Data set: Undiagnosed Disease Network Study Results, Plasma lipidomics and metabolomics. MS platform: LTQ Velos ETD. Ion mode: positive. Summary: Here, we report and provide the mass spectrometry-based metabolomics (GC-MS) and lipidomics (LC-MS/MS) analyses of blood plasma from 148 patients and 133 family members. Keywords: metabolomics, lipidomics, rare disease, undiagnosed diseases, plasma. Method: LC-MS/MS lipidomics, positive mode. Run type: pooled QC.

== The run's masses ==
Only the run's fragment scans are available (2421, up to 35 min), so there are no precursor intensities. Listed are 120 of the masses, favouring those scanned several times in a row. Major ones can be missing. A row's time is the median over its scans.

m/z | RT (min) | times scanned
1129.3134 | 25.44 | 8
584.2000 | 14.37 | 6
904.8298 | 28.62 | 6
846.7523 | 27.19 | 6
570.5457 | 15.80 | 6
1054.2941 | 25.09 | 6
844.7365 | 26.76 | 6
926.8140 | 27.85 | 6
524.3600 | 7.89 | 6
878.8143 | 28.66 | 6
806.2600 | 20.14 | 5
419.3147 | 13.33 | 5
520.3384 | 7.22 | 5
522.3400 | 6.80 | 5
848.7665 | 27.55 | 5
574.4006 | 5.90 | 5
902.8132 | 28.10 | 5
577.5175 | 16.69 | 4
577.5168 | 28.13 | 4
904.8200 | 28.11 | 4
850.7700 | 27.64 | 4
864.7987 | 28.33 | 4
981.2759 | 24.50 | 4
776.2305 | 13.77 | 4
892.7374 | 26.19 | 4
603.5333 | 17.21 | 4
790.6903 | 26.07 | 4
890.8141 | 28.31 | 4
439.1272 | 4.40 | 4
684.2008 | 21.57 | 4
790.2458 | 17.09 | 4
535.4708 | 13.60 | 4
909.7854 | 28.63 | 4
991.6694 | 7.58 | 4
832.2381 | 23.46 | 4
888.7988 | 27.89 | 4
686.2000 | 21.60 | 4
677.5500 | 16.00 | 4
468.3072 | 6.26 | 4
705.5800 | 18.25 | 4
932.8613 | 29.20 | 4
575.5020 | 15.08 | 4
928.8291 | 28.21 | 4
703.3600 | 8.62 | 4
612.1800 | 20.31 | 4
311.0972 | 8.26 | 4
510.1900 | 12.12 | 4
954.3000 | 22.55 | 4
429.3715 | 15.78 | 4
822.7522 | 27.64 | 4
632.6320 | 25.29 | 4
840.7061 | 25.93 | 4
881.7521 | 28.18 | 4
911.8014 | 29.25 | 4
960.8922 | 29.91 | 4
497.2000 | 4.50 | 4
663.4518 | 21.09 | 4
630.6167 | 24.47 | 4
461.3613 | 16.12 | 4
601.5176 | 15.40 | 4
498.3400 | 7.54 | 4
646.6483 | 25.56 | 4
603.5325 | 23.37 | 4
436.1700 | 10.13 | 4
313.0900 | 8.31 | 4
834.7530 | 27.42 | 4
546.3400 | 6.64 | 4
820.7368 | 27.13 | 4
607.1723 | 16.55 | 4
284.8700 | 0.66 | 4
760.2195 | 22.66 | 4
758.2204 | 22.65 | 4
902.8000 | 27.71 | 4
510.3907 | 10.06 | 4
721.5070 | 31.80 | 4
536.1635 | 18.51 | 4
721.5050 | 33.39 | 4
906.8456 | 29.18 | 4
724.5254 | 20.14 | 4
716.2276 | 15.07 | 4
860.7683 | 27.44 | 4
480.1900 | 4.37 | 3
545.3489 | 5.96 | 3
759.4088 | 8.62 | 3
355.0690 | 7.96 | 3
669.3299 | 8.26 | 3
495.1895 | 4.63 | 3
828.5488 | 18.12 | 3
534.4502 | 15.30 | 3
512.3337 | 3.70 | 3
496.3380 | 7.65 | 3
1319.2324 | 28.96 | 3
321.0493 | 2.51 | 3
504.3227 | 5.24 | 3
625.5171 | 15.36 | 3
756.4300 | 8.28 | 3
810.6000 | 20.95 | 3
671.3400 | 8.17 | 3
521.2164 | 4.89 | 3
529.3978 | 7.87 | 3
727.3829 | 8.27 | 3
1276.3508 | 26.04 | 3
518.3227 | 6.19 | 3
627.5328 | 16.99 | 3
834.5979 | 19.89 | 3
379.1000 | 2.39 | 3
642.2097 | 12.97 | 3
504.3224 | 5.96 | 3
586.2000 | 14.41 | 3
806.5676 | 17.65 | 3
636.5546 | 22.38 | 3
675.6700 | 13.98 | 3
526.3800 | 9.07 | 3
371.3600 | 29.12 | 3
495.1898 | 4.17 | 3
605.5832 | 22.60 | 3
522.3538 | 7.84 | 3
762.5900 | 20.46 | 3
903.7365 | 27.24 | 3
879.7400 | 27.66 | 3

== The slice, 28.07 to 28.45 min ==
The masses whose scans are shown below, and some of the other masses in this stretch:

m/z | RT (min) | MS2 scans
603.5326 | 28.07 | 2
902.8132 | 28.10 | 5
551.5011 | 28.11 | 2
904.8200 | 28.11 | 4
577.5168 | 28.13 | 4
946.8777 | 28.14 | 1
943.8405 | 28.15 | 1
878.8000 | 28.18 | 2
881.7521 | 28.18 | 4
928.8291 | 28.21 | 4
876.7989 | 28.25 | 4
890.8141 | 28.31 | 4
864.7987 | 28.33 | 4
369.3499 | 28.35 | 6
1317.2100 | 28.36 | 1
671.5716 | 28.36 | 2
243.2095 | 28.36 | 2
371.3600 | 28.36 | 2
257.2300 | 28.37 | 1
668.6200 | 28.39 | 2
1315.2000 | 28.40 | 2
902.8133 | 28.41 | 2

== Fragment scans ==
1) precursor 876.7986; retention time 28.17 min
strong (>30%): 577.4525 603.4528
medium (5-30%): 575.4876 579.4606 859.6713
Best ion formula, uncertain: C55H106NO6+. This scan alone may not settle the call. Much of the strong signal is not assigned to this ion.

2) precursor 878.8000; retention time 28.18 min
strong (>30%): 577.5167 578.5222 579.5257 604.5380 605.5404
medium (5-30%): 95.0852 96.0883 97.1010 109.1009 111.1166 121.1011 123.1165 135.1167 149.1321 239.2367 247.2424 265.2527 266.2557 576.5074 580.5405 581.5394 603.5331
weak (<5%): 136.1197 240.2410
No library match. No confident formula. By mass alone: 149.1321 C11H17+, 135.1167 C10H15+, 123.1165 C9H15+, 121.1011 C9H13+, 111.1166 C8H15+, 109.1009 C8H13+, 97.1010 C7H13+, 95.0852 C7H11+.

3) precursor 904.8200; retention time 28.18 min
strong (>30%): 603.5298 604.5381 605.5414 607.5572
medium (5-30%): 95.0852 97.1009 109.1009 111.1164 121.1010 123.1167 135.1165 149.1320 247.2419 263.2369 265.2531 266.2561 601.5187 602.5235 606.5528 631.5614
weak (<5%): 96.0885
Composition C57H108NO6+; not identified further. The selected precursor is its M+2 isotope peak.

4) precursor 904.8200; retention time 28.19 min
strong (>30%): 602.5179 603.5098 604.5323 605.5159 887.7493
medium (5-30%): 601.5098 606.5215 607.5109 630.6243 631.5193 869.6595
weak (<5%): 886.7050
Best ion formula, uncertain: C57H108NO6+. The selected precursor is its M+2 isotope peak.

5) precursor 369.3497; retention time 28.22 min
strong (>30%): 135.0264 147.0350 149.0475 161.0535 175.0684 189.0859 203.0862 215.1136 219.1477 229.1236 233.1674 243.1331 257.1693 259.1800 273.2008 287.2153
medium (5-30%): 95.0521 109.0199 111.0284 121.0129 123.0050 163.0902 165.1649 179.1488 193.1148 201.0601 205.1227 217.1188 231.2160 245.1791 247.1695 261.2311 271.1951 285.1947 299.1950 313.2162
Composition C27H45+; not identified further. This scan alone may not settle the call. Much of the strong signal is not assigned to this ion.

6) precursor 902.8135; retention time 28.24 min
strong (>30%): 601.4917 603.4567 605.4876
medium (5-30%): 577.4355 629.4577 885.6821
Best ion formula, uncertain: C57H108NO6+. This scan alone may not settle the call. Much of the strong signal is not assigned to this ion.

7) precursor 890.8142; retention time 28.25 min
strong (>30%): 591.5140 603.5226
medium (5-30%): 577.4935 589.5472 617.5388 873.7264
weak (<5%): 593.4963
Best ion formula, uncertain: C56H108NO6+. This scan alone may not settle the call. Much of the strong signal is not assigned to this ion.

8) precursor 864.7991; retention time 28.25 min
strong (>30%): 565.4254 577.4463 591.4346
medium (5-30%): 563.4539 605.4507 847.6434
Best ion formula, uncertain: C54H106NO6+. This scan alone may not settle the call. Much of the strong signal is not assigned to this ion.

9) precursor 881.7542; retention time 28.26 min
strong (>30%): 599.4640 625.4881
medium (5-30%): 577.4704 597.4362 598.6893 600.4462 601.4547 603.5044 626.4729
Best ion formula, uncertain: C55H102NaO6+. This scan alone may not settle the call.

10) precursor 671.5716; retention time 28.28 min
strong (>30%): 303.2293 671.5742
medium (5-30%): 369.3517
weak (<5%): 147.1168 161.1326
Tentative: CE 18:2 (C45H76O2, [M+Na]+).
Peak assignments: 161.1326: C12H17+ | 303.2293: C18H32NaO2+ | 369.3517: C27H45+ | 671.5742: C45H76NaO2+ (precursor)

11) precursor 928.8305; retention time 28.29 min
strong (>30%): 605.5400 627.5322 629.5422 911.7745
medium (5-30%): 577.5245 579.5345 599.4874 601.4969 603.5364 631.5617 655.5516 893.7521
Composition C59H110NO6+; not identified further.

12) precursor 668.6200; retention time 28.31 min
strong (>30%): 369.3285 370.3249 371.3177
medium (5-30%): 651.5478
Best ion formula, uncertain: C41H82NO5+. This scan alone may not settle the call. Much of the strong signal is not assigned to this ion.

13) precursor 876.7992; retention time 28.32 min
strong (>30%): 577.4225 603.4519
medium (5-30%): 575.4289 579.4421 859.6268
Composition C55H106NO6+; not identified further. This scan alone may not settle the call. Much of the strong signal is not assigned to this ion.

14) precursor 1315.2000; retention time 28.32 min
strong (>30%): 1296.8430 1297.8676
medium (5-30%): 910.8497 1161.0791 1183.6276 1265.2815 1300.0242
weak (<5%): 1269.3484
Composition C90H156NO4+; not identified further. Another ion of the same compound would help confirm this. Much of the strong signal is not assigned to this ion.

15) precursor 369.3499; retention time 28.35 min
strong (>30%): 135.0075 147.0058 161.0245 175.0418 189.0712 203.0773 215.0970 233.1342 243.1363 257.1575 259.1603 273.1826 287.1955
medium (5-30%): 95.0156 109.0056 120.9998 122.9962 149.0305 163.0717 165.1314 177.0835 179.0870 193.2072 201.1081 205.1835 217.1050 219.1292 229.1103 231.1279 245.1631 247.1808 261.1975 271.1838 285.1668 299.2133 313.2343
Composition C27H45+; not identified further. This scan alone may not settle the call. Much of the strong signal is not assigned to this ion.

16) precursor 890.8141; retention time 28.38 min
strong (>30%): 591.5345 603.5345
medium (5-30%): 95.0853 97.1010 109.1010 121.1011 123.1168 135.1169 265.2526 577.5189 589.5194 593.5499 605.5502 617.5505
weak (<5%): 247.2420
[M+NH4]+ of TG 53:2, C56H104O6 (rule-based lipid annotation).
Peak assignments: 95.0853: C7H11+ | 97.1010: C7H13+ | 109.1010: C8H13+ | 121.1011: C9H13+ | 123.1168: C9H15+ | 135.1169: C10H15+ | 247.2420: C18H31+ | 265.2526: C18H33O+ | 577.5189: C37H69O4+ | 589.5194: C38H69O4+ | 591.5345: C38H71O4+ | 593.5499: C38H73O4+ | 603.5345: C39H71O4+ | 605.5502: C39H73O4+ | 617.5505: C40H73O4+

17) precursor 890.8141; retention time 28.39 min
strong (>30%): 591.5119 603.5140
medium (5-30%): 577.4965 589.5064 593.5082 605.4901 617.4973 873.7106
Composition C56H108NO6+; not identified further. Much of the strong signal is not assigned to this ion.

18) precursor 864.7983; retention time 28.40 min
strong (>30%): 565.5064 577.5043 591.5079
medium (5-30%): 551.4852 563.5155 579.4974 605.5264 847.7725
Composition C54H106NO6+; not identified further. (p = 0.99).
Peak assignments: 577.5043: C36H67NO4+• | 579.4974: C36H67O5+ | 847.7725: C54H103O6+ (loss of NH3)

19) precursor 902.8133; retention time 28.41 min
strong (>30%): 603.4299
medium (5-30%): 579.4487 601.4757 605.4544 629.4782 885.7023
Composition C57H108NO6+; not identified further. This scan alone may not settle the call. Much of the strong signal is not assigned to this ion.

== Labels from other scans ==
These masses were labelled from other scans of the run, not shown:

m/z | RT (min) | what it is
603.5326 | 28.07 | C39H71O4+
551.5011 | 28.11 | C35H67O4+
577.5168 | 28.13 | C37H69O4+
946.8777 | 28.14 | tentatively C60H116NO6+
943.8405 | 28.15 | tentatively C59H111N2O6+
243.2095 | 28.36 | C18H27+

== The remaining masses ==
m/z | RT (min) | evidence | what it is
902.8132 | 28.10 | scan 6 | tentatively C57H108NO6+ (the spectrum may be mixed)
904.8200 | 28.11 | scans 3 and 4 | perhaps an isotope peak of C57H108NO6+
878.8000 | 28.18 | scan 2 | unassigned
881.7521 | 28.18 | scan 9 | tentatively C55H102NaO6+
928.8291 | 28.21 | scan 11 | probably C59H110NO6+
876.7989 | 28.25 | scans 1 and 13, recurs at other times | tentatively C55H106NO6+ (the spectrum may be mixed) (perhaps background, or a peak's tail)
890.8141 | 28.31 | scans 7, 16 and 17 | TG 53:2, C56H104O6 [M+NH4]+
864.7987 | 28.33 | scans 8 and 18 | tentatively C54H106NO6+ (the spectrum may be mixed)
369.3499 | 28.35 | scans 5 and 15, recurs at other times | probably C27H45+ (the spectrum may be mixed) (perhaps background, or a peak's tail)
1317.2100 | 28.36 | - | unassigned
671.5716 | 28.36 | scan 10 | tentatively CE 18:2 or an isomer, C45H76O2 [M+Na]+
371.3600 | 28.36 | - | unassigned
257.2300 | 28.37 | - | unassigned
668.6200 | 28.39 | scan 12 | tentatively C41H82NO5+ (the spectrum may be mixed)
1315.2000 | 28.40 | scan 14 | probably C90H156NO4+ (the spectrum may be mixed)
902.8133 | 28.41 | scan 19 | probably C57H108NO6+ (the spectrum may be mixed)